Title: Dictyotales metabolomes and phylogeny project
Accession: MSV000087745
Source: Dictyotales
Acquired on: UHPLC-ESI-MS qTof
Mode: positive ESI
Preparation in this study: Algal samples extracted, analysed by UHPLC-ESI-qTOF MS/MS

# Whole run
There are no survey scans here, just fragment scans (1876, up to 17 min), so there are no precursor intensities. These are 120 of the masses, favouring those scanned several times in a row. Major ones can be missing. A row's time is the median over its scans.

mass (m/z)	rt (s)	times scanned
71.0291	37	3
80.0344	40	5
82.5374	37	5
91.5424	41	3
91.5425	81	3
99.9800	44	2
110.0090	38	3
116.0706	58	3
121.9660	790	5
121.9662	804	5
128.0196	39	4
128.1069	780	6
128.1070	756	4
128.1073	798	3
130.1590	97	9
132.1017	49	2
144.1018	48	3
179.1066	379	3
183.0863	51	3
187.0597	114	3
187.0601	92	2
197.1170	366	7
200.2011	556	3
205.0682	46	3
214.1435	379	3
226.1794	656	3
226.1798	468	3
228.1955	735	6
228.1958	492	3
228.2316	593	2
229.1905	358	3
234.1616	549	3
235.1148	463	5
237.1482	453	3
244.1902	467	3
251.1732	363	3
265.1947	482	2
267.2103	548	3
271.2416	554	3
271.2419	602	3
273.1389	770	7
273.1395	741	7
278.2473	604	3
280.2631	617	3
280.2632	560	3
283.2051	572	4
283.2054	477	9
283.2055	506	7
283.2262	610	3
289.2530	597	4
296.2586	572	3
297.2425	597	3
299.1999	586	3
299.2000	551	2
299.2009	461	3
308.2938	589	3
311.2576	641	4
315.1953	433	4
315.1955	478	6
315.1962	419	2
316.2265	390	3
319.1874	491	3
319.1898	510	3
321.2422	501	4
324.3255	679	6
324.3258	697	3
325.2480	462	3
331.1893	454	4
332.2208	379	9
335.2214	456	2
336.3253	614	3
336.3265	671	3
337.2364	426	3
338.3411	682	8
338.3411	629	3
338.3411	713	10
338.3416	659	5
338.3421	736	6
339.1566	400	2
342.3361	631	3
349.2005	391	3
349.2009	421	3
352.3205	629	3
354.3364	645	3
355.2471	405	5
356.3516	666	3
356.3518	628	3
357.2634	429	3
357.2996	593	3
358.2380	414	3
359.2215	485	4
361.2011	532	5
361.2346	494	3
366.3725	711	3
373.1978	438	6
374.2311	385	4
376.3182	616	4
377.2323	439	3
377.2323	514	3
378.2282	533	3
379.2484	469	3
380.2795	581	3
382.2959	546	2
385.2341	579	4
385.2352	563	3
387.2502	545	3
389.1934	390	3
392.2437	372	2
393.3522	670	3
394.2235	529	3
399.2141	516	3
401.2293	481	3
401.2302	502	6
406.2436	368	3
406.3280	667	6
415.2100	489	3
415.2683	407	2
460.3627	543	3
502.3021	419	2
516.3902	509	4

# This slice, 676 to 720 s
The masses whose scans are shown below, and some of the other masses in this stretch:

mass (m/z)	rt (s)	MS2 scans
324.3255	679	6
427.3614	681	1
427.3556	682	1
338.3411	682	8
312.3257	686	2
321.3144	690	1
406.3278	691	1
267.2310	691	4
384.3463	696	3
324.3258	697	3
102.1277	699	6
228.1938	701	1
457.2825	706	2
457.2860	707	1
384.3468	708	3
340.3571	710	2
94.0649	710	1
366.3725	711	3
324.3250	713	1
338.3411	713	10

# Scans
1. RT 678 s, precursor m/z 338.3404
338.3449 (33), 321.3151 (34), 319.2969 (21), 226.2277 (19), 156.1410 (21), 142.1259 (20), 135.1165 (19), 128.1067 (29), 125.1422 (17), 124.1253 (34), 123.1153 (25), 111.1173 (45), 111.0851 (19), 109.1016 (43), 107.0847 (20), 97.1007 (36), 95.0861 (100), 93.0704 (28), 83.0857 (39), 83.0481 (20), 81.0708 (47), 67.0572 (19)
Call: Ion formula C22H44NO+; adduct and structure open. Confidence 0.96.
Peaks:
81.0708 C6H9+
83.0857 C6H11+
93.0704 C7H9+
95.0861 C7H11+
97.1007 C7H13+
107.0847 C8H11+
109.1016 C8H13+
111.1173 C8H15+
128.1067 C7H14NO+
135.1165 C10H15+
321.3151 C22H41O+ (loss of NH3)
338.3449 C22H44NO+ (precursor)

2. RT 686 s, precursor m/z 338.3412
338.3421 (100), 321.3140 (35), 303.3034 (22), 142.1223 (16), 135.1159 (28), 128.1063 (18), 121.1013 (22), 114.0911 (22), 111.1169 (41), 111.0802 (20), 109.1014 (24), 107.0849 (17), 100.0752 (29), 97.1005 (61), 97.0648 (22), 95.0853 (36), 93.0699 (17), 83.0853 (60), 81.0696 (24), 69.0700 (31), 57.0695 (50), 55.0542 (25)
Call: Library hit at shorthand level: FA 22:1 amide | C22H43NO | [M+H]+.
Peaks:
55.0542 C4H7+
57.0695 C4H9+
69.0700 C5H9+
81.0696 C6H9+
83.0853 C6H11+
93.0699 C7H9+
95.0853 C7H11+
97.0648 C6H9O+
97.1005 C7H13+
100.0752 C5H10NO+
107.0849 C8H11+
109.1014 C8H13+
111.0802 C7H11O+
111.1169 C8H15+
114.0911 C6H12NO+
121.1013 C9H13+
128.1063 C7H14NO+
135.1159 C10H15+
142.1223 C8H16NO+ (loss of C14H28)
303.3034 C22H39+ (loss of H2O + NH3)
321.3140 C22H41O+ (loss of NH3)
338.3421 C22H44NO+ (precursor)

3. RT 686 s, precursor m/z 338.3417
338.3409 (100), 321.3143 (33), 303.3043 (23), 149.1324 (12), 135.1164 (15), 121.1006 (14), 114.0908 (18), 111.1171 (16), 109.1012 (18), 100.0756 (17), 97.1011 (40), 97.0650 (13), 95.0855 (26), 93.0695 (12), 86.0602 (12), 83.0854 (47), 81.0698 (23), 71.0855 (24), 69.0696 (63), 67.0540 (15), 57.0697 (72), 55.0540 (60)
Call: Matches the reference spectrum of FA 22:1 amide: C22H43NO, ion [M+H]+.
Peaks:
55.0540 C4H7+
57.0697 C4H9+
67.0540 C5H7+
69.0696 C5H9+
71.0855 C5H11+
81.0698 C6H9+
83.0854 C6H11+
86.0602 C4H8NO+
93.0695 C7H9+
95.0855 C7H11+
97.0650 C6H9O+
97.1011 C7H13+
100.0756 C5H10NO+
109.1012 C8H13+
111.1171 C8H15+
114.0908 C6H12NO+
121.1006 C9H13+
135.1164 C10H15+
149.1324 C11H17+
303.3043 C22H39+ (loss of H2O + NH3)
321.3143 C22H41O+ (loss of NH3)
338.3409 C22H44NO+ (precursor)

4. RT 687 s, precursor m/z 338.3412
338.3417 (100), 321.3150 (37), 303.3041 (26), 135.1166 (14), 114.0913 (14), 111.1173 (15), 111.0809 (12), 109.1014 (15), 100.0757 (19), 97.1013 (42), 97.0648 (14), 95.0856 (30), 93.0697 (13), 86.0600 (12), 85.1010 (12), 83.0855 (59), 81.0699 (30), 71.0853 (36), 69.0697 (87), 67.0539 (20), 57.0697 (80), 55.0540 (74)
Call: [M+H]+ of FA 22:1 amide, C22H43NO; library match, given at the level the spectrum supports. Compound class: fatty acid amide.
Peaks:
55.0540 C4H7+
57.0697 C4H9+
67.0539 C5H7+
69.0697 C5H9+
71.0853 C5H11+
81.0699 C6H9+
83.0855 C6H11+
85.1010 C6H13+
86.0600 C4H8NO+
93.0697 C7H9+
95.0856 C7H11+
97.0648 C6H9O+
97.1013 C7H13+
100.0757 C5H10NO+
109.1014 C8H13+
111.0809 C7H11O+
111.1173 C8H15+
114.0913 C6H12NO+
135.1166 C10H15+
303.3041 C22H39+ (loss of H2O + NH3)
321.3150 C22H41O+ (loss of NH3)
338.3417 C22H44NO+ (precursor)

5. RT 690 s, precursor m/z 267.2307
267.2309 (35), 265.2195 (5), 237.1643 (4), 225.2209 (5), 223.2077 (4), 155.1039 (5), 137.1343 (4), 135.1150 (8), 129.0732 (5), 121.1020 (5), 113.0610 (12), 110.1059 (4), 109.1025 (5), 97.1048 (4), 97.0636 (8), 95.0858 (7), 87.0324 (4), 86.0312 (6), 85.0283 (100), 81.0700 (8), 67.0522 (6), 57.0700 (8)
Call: Ion formula C17H31O2+; adduct and structure open. Confidence 0.97.
Candidates for C17H30O2 [M+H]+, with the chance of each:
Hydroprene, CCOC(=O)C=C(C)C=CCC(C)CCCC(C)C, p=46%
other, p=54%
Peaks:
57.0700 C4H9+
81.0700 C6H9+ (loss of C11H22O2)
85.0283 C4H5O2+ (loss of C13H26)
95.0858 C7H11+ (loss of C10H20O2)
121.1020 C9H13+ (loss of C8H18O2)
225.2209 C15H29O+ (loss of C2H2O)
267.2309 C17H31O2+ (precursor)

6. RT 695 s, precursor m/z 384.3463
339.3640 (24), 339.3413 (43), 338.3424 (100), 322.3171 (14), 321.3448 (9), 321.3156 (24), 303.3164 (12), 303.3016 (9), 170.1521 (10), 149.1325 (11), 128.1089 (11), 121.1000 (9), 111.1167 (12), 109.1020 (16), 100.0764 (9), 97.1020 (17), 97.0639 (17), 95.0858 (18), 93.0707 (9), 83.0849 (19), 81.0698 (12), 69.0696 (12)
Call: Ion formula C23H46NO3+; adduct and structure open. Confidence 1.00.
Peaks:
69.0696 C5H9+
81.0698 C6H9+
83.0849 C6H11+
93.0707 C7H9+
95.0858 C7H11+
97.0639 C6H9O+
97.1020 C7H13+
100.0764 C5H10NO+
109.1020 C8H13+
111.1167 C8H15+
149.1325 C11H17+
321.3156 C22H41O+ (loss of CH5NO2)
338.3424 C22H44NO+ (loss of CH2O2)

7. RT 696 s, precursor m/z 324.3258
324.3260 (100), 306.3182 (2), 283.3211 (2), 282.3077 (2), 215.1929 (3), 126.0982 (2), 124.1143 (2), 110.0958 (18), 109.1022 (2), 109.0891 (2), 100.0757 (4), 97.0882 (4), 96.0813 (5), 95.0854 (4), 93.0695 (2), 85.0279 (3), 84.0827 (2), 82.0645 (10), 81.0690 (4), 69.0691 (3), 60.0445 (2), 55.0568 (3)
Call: Ion formula probably C21H42NO+. Confidence 0.65.
Peaks:
60.0445 C2H6NO+
69.0691 C5H9+
81.0690 C6H9+
82.0645 C5H8N+
93.0695 C7H9+
95.0854 C7H11+
96.0813 C6H10N+
100.0757 C5H10NO+
110.0958 C7H12N+
324.3260 C21H42NO+ (precursor)

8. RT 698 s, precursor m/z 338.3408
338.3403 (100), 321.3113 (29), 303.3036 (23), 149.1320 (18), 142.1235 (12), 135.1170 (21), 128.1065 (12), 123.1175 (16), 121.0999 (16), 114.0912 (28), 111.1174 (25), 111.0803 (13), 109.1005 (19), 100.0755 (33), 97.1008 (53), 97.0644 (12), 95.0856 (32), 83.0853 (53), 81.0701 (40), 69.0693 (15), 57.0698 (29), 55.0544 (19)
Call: Ion formula C22H44NO+; adduct and structure open. Confidence 1.00. Class: Fatty Acyls. May be an in-source fragment.
Peaks:
55.0544 C4H7+
57.0698 C4H9+
69.0693 C5H9+
81.0701 C6H9+
83.0853 C6H11+
95.0856 C7H11+
97.0644 C6H9O+
97.1008 C7H13+
100.0755 C5H10NO+
109.1005 C8H13+
111.0803 C7H11O+
111.1174 C8H15+
114.0912 C6H12NO+
123.1175 C9H15+
128.1065 C7H14NO+
135.1170 C10H15+
142.1235 C8H16NO+ (loss of C14H28)
149.1320 C11H17+
303.3036 C22H39+ (loss of H2O + NH3)
338.3403 C22H44NO+ (precursor)

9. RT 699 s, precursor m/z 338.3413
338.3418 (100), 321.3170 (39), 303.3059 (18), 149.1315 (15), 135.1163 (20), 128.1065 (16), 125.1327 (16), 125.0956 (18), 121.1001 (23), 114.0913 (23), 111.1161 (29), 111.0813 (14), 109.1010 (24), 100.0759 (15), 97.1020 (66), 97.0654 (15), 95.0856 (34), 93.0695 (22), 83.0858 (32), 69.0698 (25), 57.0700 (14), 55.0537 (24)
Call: Ion formula C22H44NO+; adduct and structure open. Confidence 1.00. Class: Fatty Acyls. May be an in-source fragment.
Peaks:
55.0537 C4H7+
57.0700 C4H9+
69.0698 C5H9+
83.0858 C6H11+
93.0695 C7H9+
95.0856 C7H11+
97.0654 C6H9O+
97.1020 C7H13+
100.0759 C5H10NO+
109.1010 C8H13+
111.0813 C7H11O+
111.1161 C8H15+
114.0913 C6H12NO+
125.0956 C8H13O+
125.1327 C9H17+
128.1065 C7H14NO+
135.1163 C10H15+
149.1315 C11H17+
303.3059 C22H39+ (loss of H2O + NH3)
321.3170 C22H41O+ (loss of NH3)
338.3418 C22H44NO+ (precursor)

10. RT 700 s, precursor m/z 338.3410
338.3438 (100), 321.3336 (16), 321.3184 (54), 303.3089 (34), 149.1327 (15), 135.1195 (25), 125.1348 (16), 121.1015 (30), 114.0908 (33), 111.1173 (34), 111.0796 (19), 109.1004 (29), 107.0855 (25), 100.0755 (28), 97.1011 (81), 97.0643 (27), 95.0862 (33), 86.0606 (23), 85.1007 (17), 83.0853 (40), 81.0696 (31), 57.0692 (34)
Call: Ion formula C22H44NO+; adduct and structure open. Confidence 1.00. Class: Fatty Acyls. May be an in-source fragment.
Peaks:
57.0692 C4H9+
81.0696 C6H9+
83.0853 C6H11+
85.1007 C6H13+
86.0606 C4H8NO+
95.0862 C7H11+
97.0643 C6H9O+
97.1011 C7H13+
100.0755 C5H10NO+
107.0855 C8H11+
109.1004 C8H13+
111.0796 C7H11O+
111.1173 C8H15+
114.0908 C6H12NO+
121.1015 C9H13+
149.1327 C11H17+
338.3438 C22H44NO+ (precursor)

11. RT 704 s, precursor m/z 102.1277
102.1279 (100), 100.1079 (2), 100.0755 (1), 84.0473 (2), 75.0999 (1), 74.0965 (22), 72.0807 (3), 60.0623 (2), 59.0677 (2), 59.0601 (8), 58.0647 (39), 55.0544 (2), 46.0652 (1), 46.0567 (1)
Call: Ion formula probably C6H16N+. This spectrum alone may not be enough to confirm it. Confidence 0.74.
Candidates for C6H15N [M+H]+, with the chance of each:
Triethylamine, CCN(CC)CC, p=52%
other, p=48%
Peaks:
55.0544 C4H7+
58.0647 C3H8N+ (loss of C3H8)
72.0807 C4H10N+ (loss of C2H6)
74.0965 C4H12N+ (loss of C2H4)
102.1279 C6H16N+ (precursor)

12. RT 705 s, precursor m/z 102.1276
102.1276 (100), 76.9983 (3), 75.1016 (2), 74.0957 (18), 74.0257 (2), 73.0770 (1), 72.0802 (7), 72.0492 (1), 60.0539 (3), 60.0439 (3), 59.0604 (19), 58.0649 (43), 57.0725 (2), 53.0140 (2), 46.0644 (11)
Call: Tentatively Triethylamine, CCN(CC)CC (C6H15N, [M+H]+). This spectrum alone may not be enough to confirm it. Confidence 0.57.
Candidates for C6H15N [M+H]+, with the chance of each:
Triethylamine, CCN(CC)CC, p=57%
other, p=43%
Peaks:
46.0644 C2H8N+ (loss of C4H8)
58.0649 C3H8N+ (loss of C3H8)
72.0802 C4H10N+ (loss of C2H6)
74.0957 C4H12N+ (loss of C2H4)
102.1276 C6H16N+ (precursor)

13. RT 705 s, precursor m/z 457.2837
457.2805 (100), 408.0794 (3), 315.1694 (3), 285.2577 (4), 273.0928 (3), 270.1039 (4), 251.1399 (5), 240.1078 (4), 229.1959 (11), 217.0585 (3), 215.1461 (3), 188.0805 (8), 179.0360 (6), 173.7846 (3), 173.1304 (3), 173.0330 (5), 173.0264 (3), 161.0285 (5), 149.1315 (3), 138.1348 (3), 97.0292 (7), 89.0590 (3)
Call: Fragments with one fitting formula: 97.0292 C5H5O2+, 89.0590 C4H9O2+. Commonly read as 89.0590 (polyethylene glycol unit), though other structures fit.

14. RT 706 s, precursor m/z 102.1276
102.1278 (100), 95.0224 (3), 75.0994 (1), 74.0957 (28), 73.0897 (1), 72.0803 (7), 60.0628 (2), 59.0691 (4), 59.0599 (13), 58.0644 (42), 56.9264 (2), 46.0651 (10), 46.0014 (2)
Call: [M+H]+ of C6H15N, probably Triethylamine, CCN(CC)CC. Confidence 0.82. Class: Organonitrogen compounds.
Candidates for C6H15N [M+H]+, with the chance of each:
Triethylamine, CCN(CC)CC, p=82%
other, p=18%
Peaks:
46.0651 C2H8N+ (loss of C4H8)
58.0644 C3H8N+ (loss of C3H8)
72.0803 C4H10N+ (loss of C2H6)
74.0957 C4H12N+ (loss of C2H4)
102.1278 C6H16N+ (precursor)

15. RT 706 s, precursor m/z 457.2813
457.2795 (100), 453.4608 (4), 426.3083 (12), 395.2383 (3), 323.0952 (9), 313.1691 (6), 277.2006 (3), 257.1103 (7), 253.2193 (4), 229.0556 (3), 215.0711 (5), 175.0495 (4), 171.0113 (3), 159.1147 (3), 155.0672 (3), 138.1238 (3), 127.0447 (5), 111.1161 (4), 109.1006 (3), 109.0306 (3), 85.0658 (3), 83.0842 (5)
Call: Fragments with one fitting formula: 111.1161 C8H15+, 109.1006 C8H13+.

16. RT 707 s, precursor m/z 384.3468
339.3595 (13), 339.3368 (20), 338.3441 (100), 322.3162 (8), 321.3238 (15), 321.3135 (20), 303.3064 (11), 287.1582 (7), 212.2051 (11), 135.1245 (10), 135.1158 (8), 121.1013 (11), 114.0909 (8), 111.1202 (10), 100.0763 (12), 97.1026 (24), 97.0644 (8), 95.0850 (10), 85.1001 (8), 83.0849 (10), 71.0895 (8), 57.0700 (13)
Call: Ion formula C23H46NO3+; adduct and structure open.

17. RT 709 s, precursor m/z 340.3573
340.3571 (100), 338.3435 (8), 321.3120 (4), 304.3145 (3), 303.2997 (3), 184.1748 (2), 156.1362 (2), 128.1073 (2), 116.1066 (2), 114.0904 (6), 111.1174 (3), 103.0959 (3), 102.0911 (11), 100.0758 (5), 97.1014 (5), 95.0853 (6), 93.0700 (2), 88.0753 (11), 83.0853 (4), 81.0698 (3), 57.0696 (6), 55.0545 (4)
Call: C22H46NO+; most likely C22H45NO as [M+H]+. No structure assigned. Confidence 0.97.
Candidates for C22H45NO [M+H]+, with the chance of each:
Docosanamide, CCCCCCCCCCCCCCCCCCCCCC(N)=O, p=43%
other, p=57%
Peaks:
55.0545 C4H7+
57.0696 C4H9+
81.0698 C6H9+
83.0853 C6H11+
88.0753 C4H10NO+
93.0700 C7H9+
95.0853 C7H11+
97.1014 C7H13+
100.0758 C5H10NO+
102.0911 C5H12NO+
111.1174 C8H15+
114.0904 C6H12NO+
116.1066 C6H14NO+
128.1073 C7H14NO+
340.3571 C22H46NO+ (precursor)

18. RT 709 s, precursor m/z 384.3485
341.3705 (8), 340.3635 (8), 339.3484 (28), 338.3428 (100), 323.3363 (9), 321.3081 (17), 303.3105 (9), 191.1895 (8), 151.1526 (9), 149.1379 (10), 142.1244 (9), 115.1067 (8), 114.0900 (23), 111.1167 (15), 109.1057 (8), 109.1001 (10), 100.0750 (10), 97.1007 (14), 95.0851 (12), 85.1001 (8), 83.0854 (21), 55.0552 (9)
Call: Ion formula probably C23H46NO3+. Confidence 0.70.
Peaks:
83.0854 C6H11+
95.0851 C7H11+
97.1007 C7H13+
100.0750 C5H10NO+
111.1167 C8H15+
338.3428 C22H44NO+ (loss of CH2O2)

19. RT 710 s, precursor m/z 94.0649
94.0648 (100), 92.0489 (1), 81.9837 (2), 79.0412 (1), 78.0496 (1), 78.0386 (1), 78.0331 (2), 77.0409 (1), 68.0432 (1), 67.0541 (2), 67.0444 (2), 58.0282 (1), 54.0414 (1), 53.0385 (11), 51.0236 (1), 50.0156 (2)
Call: Ion formula C6H8N+; adduct and structure open. Confidence 1.00. Class: Pyridines and derivatives.
Peaks:
50.0156 C4H2+•
51.0236 C4H3+ (loss of C2H5N)
53.0385 C4H5+ (loss of C2H3N)
67.0541 C5H7+ (loss of HCN)
78.0331 C5H4N+ (loss of CH4)
94.0648 C6H8N+ (precursor)

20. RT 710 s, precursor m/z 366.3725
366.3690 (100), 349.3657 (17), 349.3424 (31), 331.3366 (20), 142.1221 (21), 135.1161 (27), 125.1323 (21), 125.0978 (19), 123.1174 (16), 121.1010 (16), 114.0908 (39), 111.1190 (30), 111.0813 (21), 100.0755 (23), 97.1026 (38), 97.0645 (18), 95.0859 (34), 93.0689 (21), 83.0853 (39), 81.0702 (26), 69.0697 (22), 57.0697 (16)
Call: Tentatively the lipid FA 24:1 amide (C24H47NO, [M+H]+). Confidence 0.62.
Peaks:
57.0697 C4H9+
69.0697 C5H9+
81.0702 C6H9+
83.0853 C6H11+
93.0689 C7H9+
95.0859 C7H11+
97.0645 C6H9O+
100.0755 C5H10NO+
111.0813 C7H11O+
114.0908 C6H12NO+
121.1010 C9H13+
123.1174 C9H15+
125.1323 C9H17+
135.1161 C10H15+
142.1221 C8H16NO+
331.3366 C24H43+ (loss of H2O + NH3)
366.3690 C24H48NO+ (precursor)

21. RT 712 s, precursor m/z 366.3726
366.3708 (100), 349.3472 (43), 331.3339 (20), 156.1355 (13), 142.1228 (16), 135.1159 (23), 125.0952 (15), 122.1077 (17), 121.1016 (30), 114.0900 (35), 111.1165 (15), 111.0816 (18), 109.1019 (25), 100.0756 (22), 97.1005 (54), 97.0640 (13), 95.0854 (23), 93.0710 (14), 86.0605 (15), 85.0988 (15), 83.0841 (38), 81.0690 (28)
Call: C24H48NO+; most likely C24H47NO as [M+H]+. No structure assigned. Confidence 0.91. Class: Fatty Acyls.
Peaks:
81.0690 C6H9+
86.0605 C4H8NO+
95.0854 C7H11+
97.0640 C6H9O+
97.1005 C7H13+
100.0756 C5H10NO+
109.1019 C8H13+
111.1165 C8H15+
121.1016 C9H13+
125.0952 C8H13O+
135.1159 C10H15+
142.1228 C8H16NO+
331.3339 C24H43+ (loss of H2O + NH3)
349.3472 C24H45O+ (loss of NH3)
366.3708 C24H48NO+ (precursor)

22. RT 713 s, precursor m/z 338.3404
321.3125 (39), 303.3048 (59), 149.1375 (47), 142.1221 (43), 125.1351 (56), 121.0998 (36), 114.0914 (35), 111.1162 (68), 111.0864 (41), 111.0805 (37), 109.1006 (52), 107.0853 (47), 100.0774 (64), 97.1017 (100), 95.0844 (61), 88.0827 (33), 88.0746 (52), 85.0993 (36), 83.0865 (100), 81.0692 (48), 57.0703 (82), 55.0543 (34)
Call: Neutral losses: H2O + NH3 to 303.3048. Fragments with one fitting formula: 114.0914 C6H12NO+, 111.1162 C8H15+, 111.0805 C7H11O+, 109.1006 C8H13+, 107.0853 C8H11+, 97.1017 C7H13+, 81.0692 C6H9+, 57.0703 C4H9+, 55.0543 C4H7+.

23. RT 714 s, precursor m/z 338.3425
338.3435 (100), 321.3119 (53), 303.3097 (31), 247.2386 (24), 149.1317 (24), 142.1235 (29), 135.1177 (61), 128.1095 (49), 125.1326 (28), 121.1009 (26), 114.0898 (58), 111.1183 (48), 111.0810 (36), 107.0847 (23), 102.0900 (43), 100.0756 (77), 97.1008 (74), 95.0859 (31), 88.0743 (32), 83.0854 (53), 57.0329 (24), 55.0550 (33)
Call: Tentatively the lipid FA 22:1 amide (C22H43NO, [M+H]+).

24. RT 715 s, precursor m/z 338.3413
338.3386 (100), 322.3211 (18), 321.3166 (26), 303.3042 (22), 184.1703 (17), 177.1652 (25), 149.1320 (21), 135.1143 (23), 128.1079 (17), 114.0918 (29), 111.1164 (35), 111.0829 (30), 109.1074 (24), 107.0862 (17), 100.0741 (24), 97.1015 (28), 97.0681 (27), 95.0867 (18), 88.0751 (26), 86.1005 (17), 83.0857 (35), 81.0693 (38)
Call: Neutral losses: NH3 to 321.3166, H2O + NH3 to 303.3042. Ranked ion formulas (unconfirmed): C22H44NO+ 0.77. Top candidate: [M+H]+ of C22H43NO. Under C22H44NO+: fragment formulas: 321.3166 C22H41O+, 303.3042 C22H39+, 184.1703 C11H22NO+, 149.1320 C11H17+, 128.1079 C7H14NO+, 114.0918 C6H12NO+, 111.1164 C8H15+, 107.0862 C8H11+, 97.1015 C7H13+, 88.0751 C4H10NO+, 83.0857 C6H11+, 81.0693 C6H9+.

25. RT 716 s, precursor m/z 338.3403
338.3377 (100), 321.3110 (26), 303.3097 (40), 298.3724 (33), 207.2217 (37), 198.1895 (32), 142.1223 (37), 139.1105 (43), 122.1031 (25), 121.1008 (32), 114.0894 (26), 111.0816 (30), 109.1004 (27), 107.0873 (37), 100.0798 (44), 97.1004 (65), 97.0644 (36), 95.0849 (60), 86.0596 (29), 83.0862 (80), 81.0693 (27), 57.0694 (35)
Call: Ranked ion formulas (unconfirmed): C22H44NO+ 0.77. Top candidate: [M+H]+ of C22H43NO. Under C22H44NO+: peaks explained: 142.1223 C8H16NO+, 121.1008 C9H13+, 109.1004 C8H13+, 97.1004 C7H13+, 97.0644 C6H9O+, 95.0849 C7H11+, 86.0596 C4H8NO+, 83.0862 C6H11+, 81.0693 C6H9+, 57.0694 C4H9+.

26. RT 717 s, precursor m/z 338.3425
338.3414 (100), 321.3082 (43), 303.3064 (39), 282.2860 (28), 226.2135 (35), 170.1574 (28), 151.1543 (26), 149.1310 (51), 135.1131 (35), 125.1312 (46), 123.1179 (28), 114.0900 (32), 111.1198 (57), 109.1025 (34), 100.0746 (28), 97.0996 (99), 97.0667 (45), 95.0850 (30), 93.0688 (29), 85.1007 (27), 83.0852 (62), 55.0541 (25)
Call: Ion formula probably C22H44NO+. Much of the strong signal is not assigned to this ion.

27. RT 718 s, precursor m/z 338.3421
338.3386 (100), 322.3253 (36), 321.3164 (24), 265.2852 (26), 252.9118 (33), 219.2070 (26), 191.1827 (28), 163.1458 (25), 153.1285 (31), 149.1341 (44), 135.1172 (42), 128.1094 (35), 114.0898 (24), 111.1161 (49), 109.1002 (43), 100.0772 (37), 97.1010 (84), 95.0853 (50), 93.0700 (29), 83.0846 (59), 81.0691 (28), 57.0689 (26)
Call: Neutral losses: NH3 to 321.3164. Ranked ion formulas (unconfirmed): C22H44NO+ 0.63. Top candidate: [M+H]+ of C22H43NO. Under C22H44NO+: fragments: 321.3164 C22H41O+, 135.1172 C10H15+, 111.1161 C8H15+, 109.1002 C8H13+, 97.1010 C7H13+, 95.0853 C7H11+, 93.0700 C7H9+, 83.0846 C6H11+, 81.0691 C6H9+.

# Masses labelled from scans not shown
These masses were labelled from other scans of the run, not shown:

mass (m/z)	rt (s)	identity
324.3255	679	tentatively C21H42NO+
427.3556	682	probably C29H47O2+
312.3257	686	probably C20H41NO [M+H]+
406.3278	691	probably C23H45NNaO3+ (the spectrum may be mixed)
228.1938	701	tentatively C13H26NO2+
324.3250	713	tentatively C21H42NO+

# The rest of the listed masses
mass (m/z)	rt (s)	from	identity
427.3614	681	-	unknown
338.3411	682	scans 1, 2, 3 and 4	putatively FA 22:1 amide, C22H43NO [M+H]+, usually a lab contaminant
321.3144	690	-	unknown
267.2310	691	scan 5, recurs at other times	C17H31O2+ (perhaps background, or a peak's tail)
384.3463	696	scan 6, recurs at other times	C23H46NO3+ (perhaps background, or a peak's tail)
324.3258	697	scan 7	tentatively C21H42NO+
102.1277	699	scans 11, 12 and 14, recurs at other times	likely Triethylamine, C6H15N [M+H]+, usually a lab contaminant (perhaps background, or a peak's tail)
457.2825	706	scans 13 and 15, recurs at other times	unknown (perhaps background, or a peak's tail)
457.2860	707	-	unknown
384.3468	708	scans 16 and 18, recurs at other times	probably C23H46NO3+ (perhaps background, or a peak's tail)
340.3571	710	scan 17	probably C22H45NO [M+H]+
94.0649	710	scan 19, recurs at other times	C6H8N+ (perhaps background, or a peak's tail)
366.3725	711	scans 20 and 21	tentatively FA 24:1 amide, C24H47NO [M+H]+
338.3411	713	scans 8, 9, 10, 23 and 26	tentatively FA 22:1 amide, C22H43NO [M+H]+, usually a lab contaminant